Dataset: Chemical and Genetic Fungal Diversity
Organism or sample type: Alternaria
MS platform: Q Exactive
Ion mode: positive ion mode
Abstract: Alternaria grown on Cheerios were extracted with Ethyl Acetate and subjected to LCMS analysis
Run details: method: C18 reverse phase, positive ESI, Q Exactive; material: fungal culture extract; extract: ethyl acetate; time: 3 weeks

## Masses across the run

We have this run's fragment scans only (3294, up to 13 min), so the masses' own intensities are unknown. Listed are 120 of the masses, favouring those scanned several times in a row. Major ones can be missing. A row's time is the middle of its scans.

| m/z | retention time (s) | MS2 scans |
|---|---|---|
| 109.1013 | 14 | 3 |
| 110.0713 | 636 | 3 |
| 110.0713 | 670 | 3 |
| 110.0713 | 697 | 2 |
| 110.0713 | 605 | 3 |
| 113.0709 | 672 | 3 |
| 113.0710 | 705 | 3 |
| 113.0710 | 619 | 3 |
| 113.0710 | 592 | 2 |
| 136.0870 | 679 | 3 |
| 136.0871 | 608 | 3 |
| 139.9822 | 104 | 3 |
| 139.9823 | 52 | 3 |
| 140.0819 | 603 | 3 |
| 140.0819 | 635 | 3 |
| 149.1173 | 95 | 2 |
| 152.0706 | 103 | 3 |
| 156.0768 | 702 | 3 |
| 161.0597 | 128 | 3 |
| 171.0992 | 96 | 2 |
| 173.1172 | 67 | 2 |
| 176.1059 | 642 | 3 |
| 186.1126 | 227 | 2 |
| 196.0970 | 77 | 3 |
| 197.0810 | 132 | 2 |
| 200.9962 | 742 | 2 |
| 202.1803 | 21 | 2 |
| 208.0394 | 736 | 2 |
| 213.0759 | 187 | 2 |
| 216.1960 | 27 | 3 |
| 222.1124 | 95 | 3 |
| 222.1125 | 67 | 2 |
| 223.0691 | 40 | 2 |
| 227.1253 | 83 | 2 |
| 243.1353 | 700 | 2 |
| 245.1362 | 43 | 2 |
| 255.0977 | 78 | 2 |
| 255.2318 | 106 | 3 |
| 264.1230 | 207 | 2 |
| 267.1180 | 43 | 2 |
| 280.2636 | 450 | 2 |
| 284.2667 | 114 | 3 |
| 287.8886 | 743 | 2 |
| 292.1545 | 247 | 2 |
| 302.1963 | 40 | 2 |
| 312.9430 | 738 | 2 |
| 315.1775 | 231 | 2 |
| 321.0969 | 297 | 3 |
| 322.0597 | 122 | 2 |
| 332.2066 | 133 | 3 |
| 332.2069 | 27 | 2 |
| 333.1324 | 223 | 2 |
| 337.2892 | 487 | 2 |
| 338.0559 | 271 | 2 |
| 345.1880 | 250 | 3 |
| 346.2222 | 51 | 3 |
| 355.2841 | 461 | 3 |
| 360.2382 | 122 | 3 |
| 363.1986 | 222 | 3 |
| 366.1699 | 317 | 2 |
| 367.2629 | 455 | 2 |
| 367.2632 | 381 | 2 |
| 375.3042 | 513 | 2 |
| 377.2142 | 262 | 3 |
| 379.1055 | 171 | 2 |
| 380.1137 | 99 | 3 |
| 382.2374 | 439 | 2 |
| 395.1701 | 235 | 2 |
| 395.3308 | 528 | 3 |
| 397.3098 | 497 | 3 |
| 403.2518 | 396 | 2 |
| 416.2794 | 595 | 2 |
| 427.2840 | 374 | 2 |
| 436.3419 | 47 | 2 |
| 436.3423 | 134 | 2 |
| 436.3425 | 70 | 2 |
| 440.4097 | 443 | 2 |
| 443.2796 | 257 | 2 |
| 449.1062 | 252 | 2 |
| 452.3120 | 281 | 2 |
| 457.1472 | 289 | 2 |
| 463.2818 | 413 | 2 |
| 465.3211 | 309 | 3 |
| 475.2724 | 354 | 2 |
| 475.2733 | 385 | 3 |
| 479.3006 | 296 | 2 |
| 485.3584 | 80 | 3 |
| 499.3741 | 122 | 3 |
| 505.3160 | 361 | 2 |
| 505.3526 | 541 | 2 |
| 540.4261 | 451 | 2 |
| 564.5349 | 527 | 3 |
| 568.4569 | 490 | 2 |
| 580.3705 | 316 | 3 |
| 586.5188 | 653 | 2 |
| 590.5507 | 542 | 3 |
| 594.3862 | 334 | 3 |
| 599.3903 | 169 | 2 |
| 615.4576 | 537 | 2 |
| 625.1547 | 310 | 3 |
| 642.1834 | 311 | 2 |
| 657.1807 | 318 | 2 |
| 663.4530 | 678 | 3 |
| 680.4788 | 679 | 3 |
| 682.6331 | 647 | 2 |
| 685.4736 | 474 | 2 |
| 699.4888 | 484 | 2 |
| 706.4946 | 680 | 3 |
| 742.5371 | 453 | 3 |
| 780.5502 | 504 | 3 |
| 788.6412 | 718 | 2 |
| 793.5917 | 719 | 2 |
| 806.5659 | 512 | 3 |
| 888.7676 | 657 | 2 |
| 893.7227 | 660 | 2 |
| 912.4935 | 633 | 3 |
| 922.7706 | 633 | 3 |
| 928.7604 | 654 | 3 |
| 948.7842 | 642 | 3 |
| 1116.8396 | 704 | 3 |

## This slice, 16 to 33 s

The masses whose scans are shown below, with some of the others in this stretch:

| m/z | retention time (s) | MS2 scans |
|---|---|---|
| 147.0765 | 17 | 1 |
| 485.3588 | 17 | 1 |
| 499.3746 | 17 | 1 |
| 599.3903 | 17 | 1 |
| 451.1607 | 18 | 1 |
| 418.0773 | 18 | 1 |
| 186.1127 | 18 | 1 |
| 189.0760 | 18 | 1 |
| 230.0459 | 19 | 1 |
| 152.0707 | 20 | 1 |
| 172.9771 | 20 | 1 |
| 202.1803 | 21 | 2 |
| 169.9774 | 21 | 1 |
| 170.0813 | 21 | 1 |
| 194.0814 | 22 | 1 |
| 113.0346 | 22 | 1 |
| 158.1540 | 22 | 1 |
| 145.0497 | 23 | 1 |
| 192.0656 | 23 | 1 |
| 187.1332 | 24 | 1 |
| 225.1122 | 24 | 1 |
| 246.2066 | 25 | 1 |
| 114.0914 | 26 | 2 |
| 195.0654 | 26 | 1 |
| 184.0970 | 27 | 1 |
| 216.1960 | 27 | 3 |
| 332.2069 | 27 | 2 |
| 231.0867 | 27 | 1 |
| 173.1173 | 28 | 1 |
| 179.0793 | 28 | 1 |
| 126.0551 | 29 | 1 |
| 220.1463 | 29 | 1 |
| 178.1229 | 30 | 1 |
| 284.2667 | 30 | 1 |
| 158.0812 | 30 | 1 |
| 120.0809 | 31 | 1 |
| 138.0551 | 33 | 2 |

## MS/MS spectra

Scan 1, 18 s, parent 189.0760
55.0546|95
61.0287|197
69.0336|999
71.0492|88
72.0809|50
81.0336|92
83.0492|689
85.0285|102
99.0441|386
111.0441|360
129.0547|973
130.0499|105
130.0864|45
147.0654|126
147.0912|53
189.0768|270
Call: The ion is C8H13O5+. Confidence 1.00.
Assigned peaks: 189.0768 = C8H13O5+ precursor | 147.0654 = C6H11O4+ (C2H2O lost) | 129.0547 = C6H9O3+ (C2H4O2 lost) | 111.0441 = C6H7O2+ (C2H6O3 lost) | 99.0441 = C5H7O2+ (C3H6O3 lost) | 85.0285 = C4H5O2+ | 83.0492 = C5H7O+ | 81.0336 = C5H5O+ | 71.0492 = C4H7O+ | 69.0336 = C4H5O+ | 61.0287 = C2H5O2+ | 55.0546 = C4H7+

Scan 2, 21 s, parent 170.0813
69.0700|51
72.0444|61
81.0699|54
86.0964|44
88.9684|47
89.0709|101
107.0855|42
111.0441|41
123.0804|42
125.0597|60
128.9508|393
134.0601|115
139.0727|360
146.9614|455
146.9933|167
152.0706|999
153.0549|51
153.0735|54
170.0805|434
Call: Likely formula C8H11NO3 ([M+H]+, ion C8H12NO3+).

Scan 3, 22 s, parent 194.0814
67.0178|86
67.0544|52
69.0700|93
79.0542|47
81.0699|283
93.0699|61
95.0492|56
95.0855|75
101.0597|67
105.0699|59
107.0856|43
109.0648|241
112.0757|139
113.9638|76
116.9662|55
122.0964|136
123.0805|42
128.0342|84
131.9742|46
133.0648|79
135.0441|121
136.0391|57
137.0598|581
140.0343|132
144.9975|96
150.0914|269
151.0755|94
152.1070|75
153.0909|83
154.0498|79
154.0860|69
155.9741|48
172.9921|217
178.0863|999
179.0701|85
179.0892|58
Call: The ion is C10H12NO3+. This scan alone may not settle the call. Confidence 0.94.
Assigned peaks: 154.0498 = C7H8NO3+ (C3H4 lost) | 151.0755 = C9H11O2+ (HNCO lost) | 150.0914 = C9H12NO+ (CO2 lost) | 140.0343 = C6H6NO3+ (C4H6 lost) | 137.0598 = C8H9O2+ (C2H3NO lost) | 136.0391 = C7H6NO2+ (C3H6O lost) | 135.0441 = C8H7O2+ (C2H5NO lost) | 133.0648 = C9H9O+ (CH3NO2 lost) | 128.0342 = C5H6NO3+ (C5H6 lost) | 123.0805 = C8H11O+ (C2HNO2 lost) | 122.0964 = C8H12N+ (C2O3 lost) | 112.0757 = C6H10NO+ (C4H2O2 lost) | 109.0648 = C7H9O+ (C3H3NO2 lost) | 107.0856 = C8H11+ (C2HNO3 lost) | 105.0699 = C8H9+ (C2H3NO3 lost) | 101.0597 = C5H9O2+ (C5H3NO lost) | 95.0855 = C7H11+ (C3HNO3 lost) | 95.0492 = C6H7O+ (C4H5NO2 lost) | 93.0699 = C7H9+ | 81.0699 = C6H9+ | 79.0542 = C6H7+ | 69.0700 = C5H9+ | 67.0544 = C5H7+ | 67.0178 = C4H3O+

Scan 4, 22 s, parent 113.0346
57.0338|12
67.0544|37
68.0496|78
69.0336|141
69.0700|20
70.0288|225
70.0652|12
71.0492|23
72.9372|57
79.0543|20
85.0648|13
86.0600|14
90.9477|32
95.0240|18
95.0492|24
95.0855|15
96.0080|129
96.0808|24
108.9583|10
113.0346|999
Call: [M+H]+ of C4H4N2O2, probably Uracil, O=c1cc[nH]c(=O)[nH]1.

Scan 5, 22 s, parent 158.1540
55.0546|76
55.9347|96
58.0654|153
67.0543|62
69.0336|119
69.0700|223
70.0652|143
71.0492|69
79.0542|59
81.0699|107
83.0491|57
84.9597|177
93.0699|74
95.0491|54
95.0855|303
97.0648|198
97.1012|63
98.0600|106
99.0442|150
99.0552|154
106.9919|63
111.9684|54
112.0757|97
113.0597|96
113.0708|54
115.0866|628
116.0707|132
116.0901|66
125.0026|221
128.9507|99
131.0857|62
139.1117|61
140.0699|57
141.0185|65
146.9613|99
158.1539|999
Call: Ion formula probably C9H20NO+.

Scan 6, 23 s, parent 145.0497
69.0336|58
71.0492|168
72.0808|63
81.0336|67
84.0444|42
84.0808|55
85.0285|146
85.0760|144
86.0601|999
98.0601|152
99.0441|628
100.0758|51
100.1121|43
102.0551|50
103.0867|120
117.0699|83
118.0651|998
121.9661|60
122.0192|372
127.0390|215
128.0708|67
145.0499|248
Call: The ion is C6H9O4+. Much of the strong signal is not assigned to this ion.

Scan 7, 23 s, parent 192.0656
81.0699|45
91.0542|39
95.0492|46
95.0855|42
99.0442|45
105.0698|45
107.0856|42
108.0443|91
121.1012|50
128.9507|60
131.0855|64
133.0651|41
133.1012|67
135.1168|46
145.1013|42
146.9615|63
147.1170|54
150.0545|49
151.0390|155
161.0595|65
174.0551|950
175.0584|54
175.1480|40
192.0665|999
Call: Likely formula C10H9NO3 ([M+H]+, ion C10H10NO3+). Confidence 0.73.
Assigned peaks: 192.0665 = C10H10NO3+ precursor | 174.0551 = C10H8NO2+ (H2O lost) | 151.0390 = C8H7O3+ (C2H3N lost) | 150.0545 = C8H8NO2+ (C2H2O lost) | 133.0651 = C9H9O+ (CHNO2 lost) | 108.0443 = C6H6NO+ (C4H4O2 lost) | 105.0698 = C8H9+ (C2HNO3 lost) | 99.0442 = C5H7O2+ (C5H3NO lost) | 95.0492 = C6H7O+ (C4H3NO2 lost) | 91.0542 = C7H7+

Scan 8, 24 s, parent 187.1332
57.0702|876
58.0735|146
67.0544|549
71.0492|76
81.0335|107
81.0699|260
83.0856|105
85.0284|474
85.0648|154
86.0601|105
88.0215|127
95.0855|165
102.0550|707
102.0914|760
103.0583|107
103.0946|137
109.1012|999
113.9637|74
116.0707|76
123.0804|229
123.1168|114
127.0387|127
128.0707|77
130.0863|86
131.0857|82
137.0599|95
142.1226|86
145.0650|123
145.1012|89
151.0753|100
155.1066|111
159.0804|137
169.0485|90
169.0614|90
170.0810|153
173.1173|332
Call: Likely formula C10H18O3 ([M+H]+, ion C10H19O3+). Confidence 0.84.
Assigned peaks: 173.1173 = C9H17O3+ (CH2 lost) | 155.1066 = C9H15O2+ (CH4O lost) | 123.1168 = C9H15+ (CH2O2 + H2O lost) | 123.0804 = C8H11O+ | 109.1012 = C8H13+ (C2H6O3 lost) | 95.0855 = C7H11+ (C3H8O3 lost) | 85.0648 = C5H9O+ | 85.0284 = C4H5O2+ | 83.0856 = C6H11+ | 81.0699 = C6H9+ | 81.0335 = C5H5O+ | 71.0492 = C4H7O+ | 67.0544 = C5H7+ | 57.0702 = C4H9+

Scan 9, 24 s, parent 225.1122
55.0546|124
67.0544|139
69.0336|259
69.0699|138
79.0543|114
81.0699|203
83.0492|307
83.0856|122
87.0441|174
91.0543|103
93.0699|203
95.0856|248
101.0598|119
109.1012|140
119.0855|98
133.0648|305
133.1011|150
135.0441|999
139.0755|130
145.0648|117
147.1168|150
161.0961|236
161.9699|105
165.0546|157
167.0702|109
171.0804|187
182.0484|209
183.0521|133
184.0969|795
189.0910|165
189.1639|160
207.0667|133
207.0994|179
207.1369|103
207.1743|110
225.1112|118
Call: Likely formula C12H16O4 ([M+H]+, ion C12H17O4+). Confidence 0.91.
Assigned peaks: 225.1112 = C12H17O4+ precursor | 189.0910 = C12H13O2+ (2 H2O lost) | 171.0804 = C12H11O+ (3 H2O lost) | 167.0702 = C9H11O3+ (C3H6O lost) | 165.0546 = C9H9O3+ (C3H8O lost) | 161.0961 = C11H13O+ (CH2O2 + H2O lost) | 147.1168 = C11H15+ (CH2O4 lost) | 145.0648 = C10H9O+ | 139.0755 = C8H11O2+ (C4H6O2 lost) | 135.0441 = C8H7O2+ (C4H10O2 lost) | 133.1011 = C10H13+ (C2H4O4 lost) | 133.0648 = C9H9O+ (C3H8O3 lost) | 119.0855 = C9H11+ | 109.1012 = C8H13+ | 101.0598 = C5H9O2+ | 95.0856 = C7H11+ | 93.0699 = C7H9+ | 91.0543 = C7H7+ | 87.0441 = C4H7O2+ | 83.0856 = C6H11+ | 83.0492 = C5H7O+ | 81.0699 = C6H9+ | 79.0543 = C6H7+ | 69.0699 = C5H9+ | 69.0336 = C4H5O+ | 67.0544 = C5H7+ | 55.0546 = C4H7+

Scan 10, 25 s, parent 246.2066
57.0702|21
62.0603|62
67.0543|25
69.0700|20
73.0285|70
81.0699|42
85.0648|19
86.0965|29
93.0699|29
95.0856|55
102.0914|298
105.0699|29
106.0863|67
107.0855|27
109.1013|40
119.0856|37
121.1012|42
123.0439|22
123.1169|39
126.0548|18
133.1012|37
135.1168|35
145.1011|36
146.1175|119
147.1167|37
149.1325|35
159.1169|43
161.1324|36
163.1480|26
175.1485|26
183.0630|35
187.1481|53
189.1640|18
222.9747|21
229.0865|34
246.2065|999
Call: The ion is C13H28NO3+. Confidence 0.94.
Assigned peaks: 246.2065 = C13H28NO3+ precursor | 175.1485 = C13H19+ | 163.1480 = C12H19+ | 161.1324 = C12H17+ | 149.1325 = C11H17+ | 147.1167 = C11H15+ | 146.1175 = C7H16NO2+ | 135.1168 = C10H15+ | 133.1012 = C10H13+ | 123.1169 = C9H15+ | 121.1012 = C9H13+ | 119.0856 = C9H11+ | 109.1013 = C8H13+ | 107.0855 = C8H11+ | 106.0863 = C4H12NO2+ | 105.0699 = C8H9+ | 102.0914 = C5H12NO+ | 95.0856 = C7H11+ | 93.0699 = C7H9+ | 86.0965 = C5H12N+ | 85.0648 = C5H9O+ | 81.0699 = C6H9+ | 73.0285 = C3H5O2+ | 69.0700 = C5H9+ | 67.0543 = C5H7+ | 62.0603 = C2H8NO+ | 57.0702 = C4H9+

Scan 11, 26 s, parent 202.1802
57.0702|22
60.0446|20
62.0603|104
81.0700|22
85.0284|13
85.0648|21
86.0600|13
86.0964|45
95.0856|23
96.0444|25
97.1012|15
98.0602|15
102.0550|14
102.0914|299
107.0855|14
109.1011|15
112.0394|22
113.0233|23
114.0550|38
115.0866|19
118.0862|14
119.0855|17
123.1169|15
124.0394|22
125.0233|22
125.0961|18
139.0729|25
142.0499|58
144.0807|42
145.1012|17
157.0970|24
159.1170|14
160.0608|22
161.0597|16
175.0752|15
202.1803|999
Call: [M+H]+ of C11H23NO2, probably 4-Hydroxy-1-(2-hydroxyethyl)-2,2,6,6-tetramethylpiperidine, CC1(C)CC(O)CC(C)(C)N1CCO. Confidence 0.79.
Assigned peaks: 202.1803 = C11H24NO2+ precursor | 125.0961 = C8H13O+ | 123.1169 = C9H15+ | 118.0862 = C5H12NO2+ (C6H12 lost) | 109.1011 = C8H13+ | 107.0855 = C8H11+ | 102.0914 = C5H12NO+ | 102.0550 = C4H8NO2+ | 98.0602 = C5H8NO+ | 97.1012 = C7H13+ | 95.0856 = C7H11+ | 86.0964 = C5H12N+ | 86.0600 = C4H8NO+ | 85.0648 = C5H9O+ | 85.0284 = C4H5O2+ | 81.0700 = C6H9+ | 62.0603 = C2H8NO+ | 60.0446 = C2H6NO+ | 57.0702 = C4H9+
Structure candidates for C11H23NO2 [M+H]+, most likely first: 4-Hydroxy-1-(2-hydroxyethyl)-2,2,6,6-tetramethylpiperidine, CC1(C)CC(O)CC(C)(C)N1CCO: 79% | not listed: 21%

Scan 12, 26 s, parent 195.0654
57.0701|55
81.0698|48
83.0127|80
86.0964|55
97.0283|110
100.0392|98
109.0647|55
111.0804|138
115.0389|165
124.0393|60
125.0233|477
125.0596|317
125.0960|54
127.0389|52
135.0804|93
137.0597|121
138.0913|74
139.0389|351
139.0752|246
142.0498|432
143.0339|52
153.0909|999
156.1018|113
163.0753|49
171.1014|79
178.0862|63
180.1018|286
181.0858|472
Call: Likely formula C10H10O4 ([M+H]+, ion C10H11O4+). Much of the strong signal is not assigned to this ion.

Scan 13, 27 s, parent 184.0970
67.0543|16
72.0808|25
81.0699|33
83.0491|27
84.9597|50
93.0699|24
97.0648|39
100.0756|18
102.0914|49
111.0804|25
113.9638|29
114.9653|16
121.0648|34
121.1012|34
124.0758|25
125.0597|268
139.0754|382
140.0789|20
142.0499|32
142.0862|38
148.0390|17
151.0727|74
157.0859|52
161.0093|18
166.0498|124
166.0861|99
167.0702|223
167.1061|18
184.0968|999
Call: The ion is C9H14NO3+. Confidence 0.91.
Assigned peaks: 184.0968 = C9H14NO3+ precursor | 167.0702 = C9H11O3+ (NH3 lost) | 166.0861 = C9H12NO2+ (H2O lost) | 157.0859 = C8H13O3+ (HCN lost) | 142.0862 = C7H12NO2+ (C2H2O lost) | 142.0499 = C6H8NO3+ (C3H6 lost) | 139.0754 = C8H11O2+ (CH3NO lost) | 125.0597 = C7H9O2+ (C2H5NO lost) | 124.0758 = C7H10NO+ (C2H4O2 lost) | 121.0648 = C8H9O+ (CH5NO2 lost) | 111.0804 = C7H11O+ (C2H3NO2 lost) | 102.0914 = C5H12NO+ (C4H2O2 lost) | 100.0756 = C5H10NO+ (C4H4O2 lost) | 97.0648 = C6H9O+ (C3H5NO2 lost) | 93.0699 = C7H9+ (C2H5NO3 lost) | 83.0491 = C5H7O+ | 81.0699 = C6H9+ | 72.0808 = C4H10N+ | 67.0543 = C5H7+

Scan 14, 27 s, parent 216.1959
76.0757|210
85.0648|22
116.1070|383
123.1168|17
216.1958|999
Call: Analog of 4-Hydroxy-1-(2-hydroxyethyl)-2,2,6,6-tetramethylpiperidine (CC1(C)CC(O)CC(C)(C)N1CCO); mass difference +14.0157, +CH2. So [M+H]+ of C12H25NO2. The formula is firmer than the structure.
Assigned peaks: 216.1958 = C12H26NO2+ precursor | 123.1168 = C9H15+ | 116.1070 = C6H14NO+ | 85.0648 = C5H9O+ | 76.0757 = C3H10NO+

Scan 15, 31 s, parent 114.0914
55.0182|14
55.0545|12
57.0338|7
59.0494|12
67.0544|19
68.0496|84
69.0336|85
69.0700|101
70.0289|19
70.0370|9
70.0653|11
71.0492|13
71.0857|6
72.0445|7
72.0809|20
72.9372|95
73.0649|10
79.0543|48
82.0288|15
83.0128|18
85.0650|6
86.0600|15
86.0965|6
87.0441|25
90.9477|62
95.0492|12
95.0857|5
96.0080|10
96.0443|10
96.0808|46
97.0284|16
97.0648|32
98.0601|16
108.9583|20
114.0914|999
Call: Tentatively Caprolactam, OC1=NCCCCC1 (C6H11NO, [M+H]+). Confidence 0.50.
Assigned peaks: 114.0914 = C6H12NO+ precursor | 98.0601 = C5H8NO+ (CH4 lost) | 97.0648 = C6H9O+ (NH3 lost) | 96.0808 = C6H10N+ (H2O lost) | 86.0965 = C5H12N+ (CO lost) | 86.0600 = C4H8NO+ (C2H4 lost) | 85.0650 = C5H9O+ (CH3N lost) | 79.0543 = C6H7+ (H2O + NH3 lost) | 73.0649 = C4H9O+ (C2H3N lost) | 72.0809 = C4H10N+ (C2H2O lost) | 72.0445 = C3H6NO+ (C3H6 lost) | 71.0857 = C5H11+ (HNCO lost) | 71.0492 = C4H7O+ (C2H5N lost) | 70.0653 = C4H8N+ (C2H4O lost) | 70.0289 = C3H4NO+ (C3H8 lost) | 69.0700 = C5H9+ (CH3NO lost) | 69.0336 = C4H5O+ (C2H7N lost) | 68.0496 = C4H6N+ (C2H6O lost) | 67.0544 = C5H7+ (CH5NO lost) | 59.0494 = C3H7O+ (C3H5N lost) | 57.0338 = C3H5O+ (C3H7N lost) | 55.0545 = C4H7+ (C2H5NO lost) | 55.0182 = C3H3O+ (C3H9N lost)
Structure candidates, most likely first: Caprolactam, OC1=NCCCCC1 as [M+H]+: 50% | Aminocaproic acid, NCCCCCC(=O)O as [M+H-H2O]+: 4% | not listed: 46%

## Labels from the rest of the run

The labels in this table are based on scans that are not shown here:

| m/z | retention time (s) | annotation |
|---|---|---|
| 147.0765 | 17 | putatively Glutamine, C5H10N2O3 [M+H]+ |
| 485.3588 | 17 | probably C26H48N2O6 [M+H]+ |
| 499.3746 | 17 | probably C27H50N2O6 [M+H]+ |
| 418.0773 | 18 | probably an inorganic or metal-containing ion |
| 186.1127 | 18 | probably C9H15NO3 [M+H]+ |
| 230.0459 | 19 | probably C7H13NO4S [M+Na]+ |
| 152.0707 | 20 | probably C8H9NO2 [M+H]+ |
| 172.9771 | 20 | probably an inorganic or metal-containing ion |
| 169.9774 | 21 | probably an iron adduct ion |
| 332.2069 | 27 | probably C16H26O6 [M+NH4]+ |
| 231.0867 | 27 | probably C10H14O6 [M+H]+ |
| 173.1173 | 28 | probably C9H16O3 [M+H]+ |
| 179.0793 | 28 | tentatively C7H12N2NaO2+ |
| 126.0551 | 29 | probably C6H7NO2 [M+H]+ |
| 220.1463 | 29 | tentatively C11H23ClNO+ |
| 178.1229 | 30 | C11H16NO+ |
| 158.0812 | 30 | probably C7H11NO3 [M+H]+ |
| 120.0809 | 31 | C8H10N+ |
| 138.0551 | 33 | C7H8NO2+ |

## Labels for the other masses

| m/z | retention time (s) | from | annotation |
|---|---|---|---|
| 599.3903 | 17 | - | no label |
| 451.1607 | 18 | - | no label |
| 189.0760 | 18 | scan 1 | C8H13O5+ |
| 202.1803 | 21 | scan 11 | likely 4-Hydroxy-1-(2-hydroxyethyl)-2,2,6,6-tetramethylpiperidine, C11H23NO2 [M+H]+, usually a lab contaminant |
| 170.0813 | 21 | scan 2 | probably C8H11NO3 [M+H]+ |
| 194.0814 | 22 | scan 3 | probably C10H12NO3+ |
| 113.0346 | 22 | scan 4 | likely Uracil, C4H4N2O2 [M+H]+ |
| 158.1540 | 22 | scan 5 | tentatively C9H20NO+ |
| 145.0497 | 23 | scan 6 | probably C6H9O4+ (the spectrum may be mixed) |
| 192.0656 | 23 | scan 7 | probably C10H9NO3 [M+H]+ |
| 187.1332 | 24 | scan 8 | probably C10H18O3 [M+H]+ |
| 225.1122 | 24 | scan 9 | probably C12H16O4 [M+H]+ |
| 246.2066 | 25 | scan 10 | C13H28NO3+ |
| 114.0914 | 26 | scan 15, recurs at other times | tentatively Caprolactam, C6H11NO [M+H]+, usually a lab contaminant (perhaps background, or a peak's tail) |
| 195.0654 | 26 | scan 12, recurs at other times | probably C10H10O4 [M+H]+ (the spectrum may be mixed) (perhaps background, or a peak's tail) |
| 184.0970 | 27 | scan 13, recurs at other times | C9H14NO3+ (perhaps background, or a peak's tail) |
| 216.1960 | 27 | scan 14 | probably C12H25NO2 [M+H]+ |
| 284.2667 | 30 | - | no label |